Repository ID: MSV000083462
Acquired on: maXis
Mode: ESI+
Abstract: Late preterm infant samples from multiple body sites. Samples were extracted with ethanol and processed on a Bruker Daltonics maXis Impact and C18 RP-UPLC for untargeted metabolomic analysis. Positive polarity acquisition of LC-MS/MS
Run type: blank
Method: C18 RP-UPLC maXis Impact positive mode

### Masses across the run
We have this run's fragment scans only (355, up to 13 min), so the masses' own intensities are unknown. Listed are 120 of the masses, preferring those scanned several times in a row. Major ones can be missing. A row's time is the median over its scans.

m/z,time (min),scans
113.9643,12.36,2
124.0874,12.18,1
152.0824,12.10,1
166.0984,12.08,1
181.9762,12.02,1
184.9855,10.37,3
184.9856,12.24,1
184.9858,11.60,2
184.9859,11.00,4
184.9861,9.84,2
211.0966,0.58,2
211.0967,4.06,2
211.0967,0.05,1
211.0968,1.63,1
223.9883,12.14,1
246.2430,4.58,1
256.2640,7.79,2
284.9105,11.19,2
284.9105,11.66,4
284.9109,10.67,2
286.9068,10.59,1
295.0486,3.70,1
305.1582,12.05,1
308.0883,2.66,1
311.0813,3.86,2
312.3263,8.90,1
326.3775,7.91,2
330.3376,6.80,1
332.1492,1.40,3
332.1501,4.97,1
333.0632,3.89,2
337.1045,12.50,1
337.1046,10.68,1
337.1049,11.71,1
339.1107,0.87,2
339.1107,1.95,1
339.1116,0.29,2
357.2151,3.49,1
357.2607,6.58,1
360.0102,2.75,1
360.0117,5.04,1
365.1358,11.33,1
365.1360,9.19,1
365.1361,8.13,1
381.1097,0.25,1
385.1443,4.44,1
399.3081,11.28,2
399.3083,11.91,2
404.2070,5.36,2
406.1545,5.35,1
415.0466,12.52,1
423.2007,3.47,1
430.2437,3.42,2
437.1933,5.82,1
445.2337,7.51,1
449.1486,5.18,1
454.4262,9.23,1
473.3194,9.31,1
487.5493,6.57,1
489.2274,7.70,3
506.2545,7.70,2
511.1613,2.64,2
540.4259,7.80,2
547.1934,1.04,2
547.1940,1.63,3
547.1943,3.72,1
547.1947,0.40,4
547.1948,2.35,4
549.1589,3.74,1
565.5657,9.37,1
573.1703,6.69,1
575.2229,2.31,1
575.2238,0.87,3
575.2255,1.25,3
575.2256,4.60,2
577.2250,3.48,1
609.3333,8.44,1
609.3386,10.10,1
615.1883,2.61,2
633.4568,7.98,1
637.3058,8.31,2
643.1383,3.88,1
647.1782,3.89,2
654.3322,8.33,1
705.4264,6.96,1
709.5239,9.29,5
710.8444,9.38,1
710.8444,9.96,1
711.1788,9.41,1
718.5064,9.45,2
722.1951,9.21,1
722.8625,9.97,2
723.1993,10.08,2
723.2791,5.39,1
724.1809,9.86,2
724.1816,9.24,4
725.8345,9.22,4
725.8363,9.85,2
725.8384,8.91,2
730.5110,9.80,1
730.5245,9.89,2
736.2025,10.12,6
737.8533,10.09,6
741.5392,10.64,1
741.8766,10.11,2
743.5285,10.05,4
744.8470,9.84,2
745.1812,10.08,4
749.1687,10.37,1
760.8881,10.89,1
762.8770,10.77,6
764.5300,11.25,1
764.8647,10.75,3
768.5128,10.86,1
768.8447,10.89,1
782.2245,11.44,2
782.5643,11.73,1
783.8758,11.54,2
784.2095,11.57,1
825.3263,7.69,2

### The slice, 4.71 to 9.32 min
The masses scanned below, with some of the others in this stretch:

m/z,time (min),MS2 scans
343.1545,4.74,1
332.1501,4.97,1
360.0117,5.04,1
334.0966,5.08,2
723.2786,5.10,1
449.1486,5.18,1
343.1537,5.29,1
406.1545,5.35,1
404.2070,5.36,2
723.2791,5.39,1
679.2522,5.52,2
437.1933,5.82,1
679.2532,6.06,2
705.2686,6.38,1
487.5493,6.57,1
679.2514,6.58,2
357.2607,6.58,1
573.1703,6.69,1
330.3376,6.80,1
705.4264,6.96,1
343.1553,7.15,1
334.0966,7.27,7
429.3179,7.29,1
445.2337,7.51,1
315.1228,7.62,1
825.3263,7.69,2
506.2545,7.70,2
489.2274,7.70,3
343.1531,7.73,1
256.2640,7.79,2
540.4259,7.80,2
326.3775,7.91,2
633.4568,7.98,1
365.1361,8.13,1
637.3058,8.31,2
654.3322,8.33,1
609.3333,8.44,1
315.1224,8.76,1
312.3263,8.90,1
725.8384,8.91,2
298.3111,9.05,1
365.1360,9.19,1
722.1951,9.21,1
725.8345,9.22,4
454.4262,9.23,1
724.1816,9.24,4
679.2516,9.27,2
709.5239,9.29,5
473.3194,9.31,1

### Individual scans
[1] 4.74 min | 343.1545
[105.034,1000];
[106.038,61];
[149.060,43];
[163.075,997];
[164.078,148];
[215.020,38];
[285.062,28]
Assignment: Tentatively Di(propylene glycol) dibenzoate, CC(COCC(C)OC(=O)c1ccccc1)OC(=O)c1ccccc1 (C20H22O5, [M+H]+). Class: Benzene and substituted derivatives.
Chance of each structure for C20H22O5 [M+H]+:
Di(propylene glycol) dibenzoate, CC(COCC(C)OC(=O)c1ccccc1)OC(=O)c1ccccc1, p=0.61
2-(2-benzoyloxypropoxy)propyl benzoate, CC(COC(=O)c1ccccc1)OCC(C)OC(=O)c1ccccc1, p=0.11
3-(3-benzoyloxypropoxy)propyl benzoate, O=C(OCCCOCCCOC(=O)c1ccccc1)c1ccccc1, p=0.10
2-(1-benzoyloxypropan-2-yloxy)propyl benzoate, CC(COC(=O)c1ccccc1)OC(C)COC(=O)c1ccccc1, p=0.09
other, p=0.09
Assigned peaks:
105.034: C7H5O+
149.060: C9H9O2+
163.075: C10H11O2+

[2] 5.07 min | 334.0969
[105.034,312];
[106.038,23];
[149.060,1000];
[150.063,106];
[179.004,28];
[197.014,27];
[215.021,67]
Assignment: No formula scored well. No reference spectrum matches.

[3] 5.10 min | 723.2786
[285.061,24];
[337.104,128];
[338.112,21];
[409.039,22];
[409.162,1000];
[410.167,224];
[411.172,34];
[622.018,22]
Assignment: Formula candidates: C42H43O11+, score 0.14. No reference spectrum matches.

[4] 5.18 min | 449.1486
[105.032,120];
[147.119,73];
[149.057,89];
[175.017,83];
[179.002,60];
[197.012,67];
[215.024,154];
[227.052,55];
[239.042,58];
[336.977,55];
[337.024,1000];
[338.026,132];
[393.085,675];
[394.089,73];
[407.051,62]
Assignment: Mass differences fit C4H8 to 393.085. Formula candidates: C21H26N2O7P+, score 0.19. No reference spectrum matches.

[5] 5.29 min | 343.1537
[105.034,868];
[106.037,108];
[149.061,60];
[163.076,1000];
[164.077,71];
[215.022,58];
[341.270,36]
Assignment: Tentatively Di(propylene glycol) dibenzoate, CC(COCC(C)OC(=O)c1ccccc1)OC(=O)c1ccccc1 (C20H22O5, [M+H]+). Class: Benzene and substituted derivatives.
Chance of each structure for C20H22O5 [M+H]+:
Di(propylene glycol) dibenzoate, CC(COCC(C)OC(=O)c1ccccc1)OC(=O)c1ccccc1, p=0.61
2-(2-benzoyloxypropoxy)propyl benzoate, CC(COC(=O)c1ccccc1)OCC(C)OC(=O)c1ccccc1, p=0.11
3-(3-benzoyloxypropoxy)propyl benzoate, O=C(OCCCOCCCOC(=O)c1ccccc1)c1ccccc1, p=0.10
2-(1-benzoyloxypropan-2-yloxy)propyl benzoate, CC(COC(=O)c1ccccc1)OC(C)COC(=O)c1ccccc1, p=0.09
other, p=0.09
Assigned peaks:
105.034: C7H5O+
149.061: C9H9O2+
163.076: C10H11O2+

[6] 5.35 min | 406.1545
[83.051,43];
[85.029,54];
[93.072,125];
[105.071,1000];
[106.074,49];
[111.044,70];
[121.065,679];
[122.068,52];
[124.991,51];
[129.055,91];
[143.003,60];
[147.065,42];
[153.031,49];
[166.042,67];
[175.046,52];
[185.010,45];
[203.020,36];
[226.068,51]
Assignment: Low-mass fragments fit 93.072 C7H9+, 85.029 C4H5O2+. No formula scored well. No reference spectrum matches.

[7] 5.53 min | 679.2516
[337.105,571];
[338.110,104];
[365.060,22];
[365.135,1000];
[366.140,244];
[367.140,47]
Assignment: Formula candidates: C40H39O10+, score 0.17. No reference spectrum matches.

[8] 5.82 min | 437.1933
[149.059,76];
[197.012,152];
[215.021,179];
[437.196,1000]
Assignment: Tentative composition C24H30NaO6+. A better scan would help confirm this.

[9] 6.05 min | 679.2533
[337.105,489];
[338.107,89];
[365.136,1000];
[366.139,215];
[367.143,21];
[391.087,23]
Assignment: Formula candidates: C33H43O15+, score 0.09. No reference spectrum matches.

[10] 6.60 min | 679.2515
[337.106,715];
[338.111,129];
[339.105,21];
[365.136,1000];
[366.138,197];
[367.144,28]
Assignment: Tentative composition C38H40NaO10+. This ion alone may not settle the call.

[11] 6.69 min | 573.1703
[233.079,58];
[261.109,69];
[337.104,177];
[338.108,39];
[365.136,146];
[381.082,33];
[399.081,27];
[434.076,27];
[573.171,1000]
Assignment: C30H30NaO10+; most likely C30H30O10 as [M+Na]+. No structure assigned. A better scan would help confirm this.
Chance of each structure for C30H30O10 [M+Na]+:
O=C(OCCOCCOC(=O)c1ccccc1C(=O)OCCOCCOC(=O)c1ccccc1)c1ccccc1 (in silico), p=0.13
other, p=0.87
Assigned peaks:
261.109: C13H18NaO4+
399.081: C22H16NaO6+
573.171: precursor

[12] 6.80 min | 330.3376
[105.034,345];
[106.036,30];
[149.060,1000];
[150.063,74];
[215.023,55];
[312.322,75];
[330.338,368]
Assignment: Composition C20H44NO2+; not identified further.

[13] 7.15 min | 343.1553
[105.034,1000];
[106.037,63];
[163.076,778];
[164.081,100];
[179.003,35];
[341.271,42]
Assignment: Tentatively Di(propylene glycol) dibenzoate, CC(COCC(C)OC(=O)c1ccccc1)OC(=O)c1ccccc1 (C20H22O5, [M+H]+). Class: Benzene and substituted derivatives.
Chance of each structure for C20H22O5 [M+H]+:
Di(propylene glycol) dibenzoate, CC(COCC(C)OC(=O)c1ccccc1)OC(=O)c1ccccc1, p=0.60
2-(2-benzoyloxypropoxy)propyl benzoate, CC(COC(=O)c1ccccc1)OCC(C)OC(=O)c1ccccc1, p=0.11
3-(3-benzoyloxypropoxy)propyl benzoate, O=C(OCCCOCCCOC(=O)c1ccccc1)c1ccccc1, p=0.10
2-(1-benzoyloxypropan-2-yloxy)propyl benzoate, CC(COC(=O)c1ccccc1)OC(C)COC(=O)c1ccccc1, p=0.09
other, p=0.10
Assigned peaks:
105.034: C7H5O+
163.076: C10H11O2+

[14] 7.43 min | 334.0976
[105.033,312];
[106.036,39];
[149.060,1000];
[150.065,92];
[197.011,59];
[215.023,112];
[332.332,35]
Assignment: No formula scored well. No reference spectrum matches.

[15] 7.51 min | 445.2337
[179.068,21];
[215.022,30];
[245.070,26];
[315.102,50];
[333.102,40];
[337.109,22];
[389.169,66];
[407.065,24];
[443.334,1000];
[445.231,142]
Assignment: Composition C20H39NaO7P+; not identified further. This ion alone may not settle the call. Some main peaks are unassigned, so the spectrum may be mixed.

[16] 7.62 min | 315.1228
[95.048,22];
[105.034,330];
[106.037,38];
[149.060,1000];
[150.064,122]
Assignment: Likely Diethylene glycol dibenzoate, O=C(OCCOCCOC(=O)c1ccccc1)c1ccccc1 or a close isomer (C18H18O5, [M+H]+).
Chance of each structure for C18H18O5 [M+H]+:
Diethylene glycol dibenzoate, O=C(OCCOCCOC(=O)c1ccccc1)c1ccccc1, p=0.42
other, p=0.58
Assigned peaks:
105.034: C7H5O+
149.060: C9H9O2+

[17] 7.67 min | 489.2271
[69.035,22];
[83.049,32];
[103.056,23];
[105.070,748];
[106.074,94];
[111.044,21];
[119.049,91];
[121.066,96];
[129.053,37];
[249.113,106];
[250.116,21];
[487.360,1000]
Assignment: Tentative composition C30H33O6+. This ion alone may not settle the call.

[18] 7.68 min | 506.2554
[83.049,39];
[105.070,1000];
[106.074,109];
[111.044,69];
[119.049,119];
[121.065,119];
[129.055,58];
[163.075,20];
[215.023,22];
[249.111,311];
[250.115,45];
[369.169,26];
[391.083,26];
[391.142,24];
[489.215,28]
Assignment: Tentatively Cc1ccc(C2OCC(C3OC(c4ccc(C)cc4)OC4COC(c5ccc(C)cc5)OC43)O2)cc1 or a related isomer (C30H32O6, [M+NH4]+).
Chance of each structure for C30H32O6 [M+NH4]+:
Cc1ccc(C2OCC(C3OC(c4ccc(C)cc4)OC4COC(c5ccc(C)cc5)OC43)O2)cc1, p=0.19
other, p=0.81
Assigned peaks:
105.070: C8H9+
111.044: C6H7O2+
119.049: C8H7O+
121.065: C8H9O+
129.055: C6H9O3+
249.111: C14H17O4+

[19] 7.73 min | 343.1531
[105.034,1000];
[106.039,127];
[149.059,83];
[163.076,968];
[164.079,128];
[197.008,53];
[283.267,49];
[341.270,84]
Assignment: Tentatively Di(propylene glycol) dibenzoate, CC(COCC(C)OC(=O)c1ccccc1)OC(=O)c1ccccc1 (C20H22O5, [M+H]+). Class: Benzene and substituted derivatives.
Chance of each structure for C20H22O5 [M+H]+:
Di(propylene glycol) dibenzoate, CC(COCC(C)OC(=O)c1ccccc1)OC(=O)c1ccccc1, p=0.60
2-(2-benzoyloxypropoxy)propyl benzoate, CC(COC(=O)c1ccccc1)OCC(C)OC(=O)c1ccccc1, p=0.11
3-(3-benzoyloxypropoxy)propyl benzoate, O=C(OCCCOCCCOC(=O)c1ccccc1)c1ccccc1, p=0.10
2-(1-benzoyloxypropan-2-yloxy)propyl benzoate, CC(COC(=O)c1ccccc1)OC(C)COC(=O)c1ccccc1, p=0.09
other, p=0.10
Assigned peaks:
105.034: C7H5O+
149.059: C9H9O2+
163.076: C10H11O2+

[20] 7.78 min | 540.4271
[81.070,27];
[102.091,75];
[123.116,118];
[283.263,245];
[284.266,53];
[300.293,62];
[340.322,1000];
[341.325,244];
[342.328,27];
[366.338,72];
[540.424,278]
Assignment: C31H58NO6+; most likely C31H57NO6 as [M+H]+. No structure assigned. Class: Fatty Acyls.
Chance of each structure for C31H57NO6 [M+H]+:
CCCCCCCCCCCCCCCC(=O)OCCN1C(C)(C)CC(OC(=O)CCC(=O)O)CC1(C)C (in silico), p=0.23
other, p=0.77
Assigned peaks:
102.091: C5H12NO+
123.116: C9H15+
283.263: C18H35O2+
300.293: C18H38NO2+
340.322: C21H42NO2+
366.338: C23H44NO2+
540.424: precursor

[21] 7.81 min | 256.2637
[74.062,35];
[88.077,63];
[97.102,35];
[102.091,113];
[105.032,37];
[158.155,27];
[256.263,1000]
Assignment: Likely Palmitamide, CCCCCCCCCCCCCCCC(N)=O or a close isomer (C16H33NO, [M+H]+). Class: Fatty Acyls.
Assigned peaks:
88.077: C4H10NO+
97.102: C7H13+
102.091: C5H12NO+
158.155: C9H20NO+ (C7H14 lost)
256.263: precursor

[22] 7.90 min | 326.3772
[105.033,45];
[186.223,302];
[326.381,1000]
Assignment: Tentatively Didecyl-dimethylammonium, CCCCCCCCCC[N+](C)(C)CCCCCCCCCC or a related isomer (C22H48N, [M]+). Class: Organonitrogen compounds. A better scan would help confirm this.
Assigned peaks:
186.223: C12H28N+
326.381: precursor

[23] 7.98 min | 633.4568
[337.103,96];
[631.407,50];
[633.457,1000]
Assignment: Composition C32H66NaO10+; not identified further. This ion alone may not settle the call.

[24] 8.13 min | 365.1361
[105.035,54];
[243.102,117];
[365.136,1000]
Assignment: Tentative composition C20H22NaO5+.
Chance of each structure for C20H22O5 [M+Na]+:
Di(propylene glycol) dibenzoate, CC(COCC(C)OC(=O)c1ccccc1)OC(=O)c1ccccc1, p=0.29
2-(2-benzoyloxypropoxy)propyl benzoate, CC(COC(=O)c1ccccc1)OCC(C)OC(=O)c1ccccc1, p=0.09
3-(3-benzoyloxypropoxy)propyl benzoate, O=C(OCCCOCCCOC(=O)c1ccccc1)c1ccccc1, p=0.06
[2-(benzoyloxymethyl)-2-(hydroxymethyl)butyl] benzoate, CCC(CO)(COC(=O)c1ccccc1)COC(=O)c1ccccc1, p=0.05
other, p=0.51
Assigned peaks:
105.035: C7H5O+
365.136: precursor

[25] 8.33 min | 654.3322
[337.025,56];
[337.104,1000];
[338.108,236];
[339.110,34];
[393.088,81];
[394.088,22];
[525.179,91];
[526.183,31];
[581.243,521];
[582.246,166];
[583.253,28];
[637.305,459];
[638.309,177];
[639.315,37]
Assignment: Tentative composition C33H54NO8P2+.

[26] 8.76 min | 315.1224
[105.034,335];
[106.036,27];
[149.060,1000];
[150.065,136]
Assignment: Likely Diethylene glycol dibenzoate, O=C(OCCOCCOC(=O)c1ccccc1)c1ccccc1 or a close isomer (C18H18O5, [M+H]+).
Chance of each structure for C18H18O5 [M+H]+:
Diethylene glycol dibenzoate, O=C(OCCOCCOC(=O)c1ccccc1)c1ccccc1, p=0.42
other, p=0.58
Assigned peaks:
105.034: C7H5O+
149.060: C9H9O2+

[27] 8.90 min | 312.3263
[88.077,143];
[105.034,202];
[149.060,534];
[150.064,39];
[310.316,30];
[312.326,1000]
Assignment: Composition C20H42NO+; not identified further. A better scan would help confirm this.

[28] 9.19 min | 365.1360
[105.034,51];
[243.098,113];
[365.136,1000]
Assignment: Tentative composition C20H22NaO5+.
Chance of each structure for C20H22O5 [M+Na]+:
Di(propylene glycol) dibenzoate, CC(COCC(C)OC(=O)c1ccccc1)OC(=O)c1ccccc1, p=0.29
2-(2-benzoyloxypropoxy)propyl benzoate, CC(COC(=O)c1ccccc1)OCC(C)OC(=O)c1ccccc1, p=0.09
3-(3-benzoyloxypropoxy)propyl benzoate, O=C(OCCCOCCCOC(=O)c1ccccc1)c1ccccc1, p=0.06
[2-(benzoyloxymethyl)-2-(hydroxymethyl)butyl] benzoate, CCC(CO)(COC(=O)c1ccccc1)COC(=O)c1ccccc1, p=0.05
other, p=0.51
Assigned peaks:
105.034: C7H5O+
243.098: C13H16NaO3+
365.136: precursor

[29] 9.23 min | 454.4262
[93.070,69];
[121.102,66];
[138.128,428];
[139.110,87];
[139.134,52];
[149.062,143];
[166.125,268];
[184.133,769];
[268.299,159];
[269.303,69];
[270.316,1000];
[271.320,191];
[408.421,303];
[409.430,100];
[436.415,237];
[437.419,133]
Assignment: Tentatively 10-(octadecylamino)-10-oxodecanoic acid, CCCCCCCCCCCCCCCCCCNC(=O)CCCCCCCCC(=O)O or a related isomer (C28H55NO3, [M+H]+). Class: Fatty Acyls. A better scan would help confirm this.
Assigned peaks:
93.070: C7H9+
121.102: C9H13+
138.128: C9H16N+
139.110: C9H15O+
184.133: C10H18NO2+
268.299: C18H38N+
270.316: C18H40N+
408.421: C27H54NO+ (CH2O2 lost)
436.415: C28H54NO2+ (H2O lost)

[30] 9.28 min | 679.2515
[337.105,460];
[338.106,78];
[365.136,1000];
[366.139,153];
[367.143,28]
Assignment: Formula candidates: C40H39O10+, score 0.18. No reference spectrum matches.

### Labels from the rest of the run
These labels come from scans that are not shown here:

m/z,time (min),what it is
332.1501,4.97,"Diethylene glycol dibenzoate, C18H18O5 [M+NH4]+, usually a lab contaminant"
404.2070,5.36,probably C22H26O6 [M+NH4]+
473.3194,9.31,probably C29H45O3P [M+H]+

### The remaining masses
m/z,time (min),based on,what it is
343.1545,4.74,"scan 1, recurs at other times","tentatively Di(propylene glycol) dibenzoate, C20H22O5 [M+H]+, usually a lab contaminant (perhaps background, or a peak's tail)"
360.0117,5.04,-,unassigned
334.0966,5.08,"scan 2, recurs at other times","unassigned (perhaps background, or a peak's tail)"
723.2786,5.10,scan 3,unassigned
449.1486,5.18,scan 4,unassigned
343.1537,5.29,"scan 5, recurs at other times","tentatively Di(propylene glycol) dibenzoate, C20H22O5 [M+H]+, usually a lab contaminant (perhaps background, or a peak's tail)"
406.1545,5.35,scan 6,unassigned
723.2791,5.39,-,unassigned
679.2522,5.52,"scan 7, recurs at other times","unassigned (perhaps background, or a peak's tail)"
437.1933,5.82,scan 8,tentatively C24H30NaO6+
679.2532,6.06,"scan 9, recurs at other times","unassigned (perhaps background, or a peak's tail)"
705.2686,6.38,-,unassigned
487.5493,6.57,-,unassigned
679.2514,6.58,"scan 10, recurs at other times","tentatively C38H40NaO10+ (perhaps background, or a peak's tail)"
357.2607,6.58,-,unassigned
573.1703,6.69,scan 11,probably C30H30O10 [M+Na]+
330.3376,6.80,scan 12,probably C20H44NO2+
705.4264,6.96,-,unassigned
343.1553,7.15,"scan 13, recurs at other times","tentatively Di(propylene glycol) dibenzoate, C20H22O5 [M+H]+, usually a lab contaminant (perhaps background, or a peak's tail)"
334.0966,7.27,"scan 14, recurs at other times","unassigned (perhaps background, or a peak's tail)"
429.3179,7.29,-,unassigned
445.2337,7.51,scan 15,probably C20H39NaO7P+ (the spectrum may be mixed)
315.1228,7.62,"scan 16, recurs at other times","likely Diethylene glycol dibenzoate or an isomer, C18H18O5 [M+H]+, usually a lab contaminant (perhaps background, or a peak's tail)"
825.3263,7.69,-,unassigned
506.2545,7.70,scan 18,"tentatively Cc1ccc(C2OCC(C3OC(c4ccc(C)cc4)OC4COC(c5ccc(C)cc5)OC43)O2)cc1 or an isomer, C30H32O6 [M+NH4]+, usually a lab contaminant"
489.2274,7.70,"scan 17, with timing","probably [M+H]+ of the molecule that gives 506.2545 (C30H32O6), usually a lab contaminant"
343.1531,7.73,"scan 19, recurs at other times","tentatively Di(propylene glycol) dibenzoate, C20H22O5 [M+H]+, usually a lab contaminant (perhaps background, or a peak's tail)"
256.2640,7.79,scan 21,"likely Palmitamide or an isomer, C16H33NO [M+H]+, usually a lab contaminant"
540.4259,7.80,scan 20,probably C31H57NO6 [M+H]+
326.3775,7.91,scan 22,"tentatively Didecyl-dimethylammonium or an isomer, C22H48N [M]+, usually a lab contaminant"
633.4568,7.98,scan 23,probably C32H66NaO10+
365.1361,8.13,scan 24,tentatively C20H22NaO5+
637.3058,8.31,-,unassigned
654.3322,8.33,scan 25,tentatively C33H54NO8P2+
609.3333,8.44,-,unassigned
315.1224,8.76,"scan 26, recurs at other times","likely Diethylene glycol dibenzoate or an isomer, C18H18O5 [M+H]+, usually a lab contaminant (perhaps background, or a peak's tail)"
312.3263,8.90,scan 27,probably C20H42NO+
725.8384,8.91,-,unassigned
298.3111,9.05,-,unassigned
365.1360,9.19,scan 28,tentatively C20H22NaO5+
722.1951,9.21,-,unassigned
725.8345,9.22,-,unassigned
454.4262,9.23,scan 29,"tentatively 10-(octadecylamino)-10-oxodecanoic acid or an isomer, C28H55NO3 [M+H]+, usually a lab contaminant"
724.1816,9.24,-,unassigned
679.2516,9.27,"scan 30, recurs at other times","unassigned (perhaps background, or a peak's tail)"
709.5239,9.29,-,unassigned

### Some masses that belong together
- At 7.70 min, 2 masses probably come from one molecule, tentatively Cc1ccc(C2OCC(C3OC(c4ccc(C)cc4)OC4COC(c5ccc(C)cc5)OC43)O2)cc1 or an isomer (C30H32O6), usually a lab contaminant: 506.2545 [M+NH4]+ and 489.2274 [M+H]+.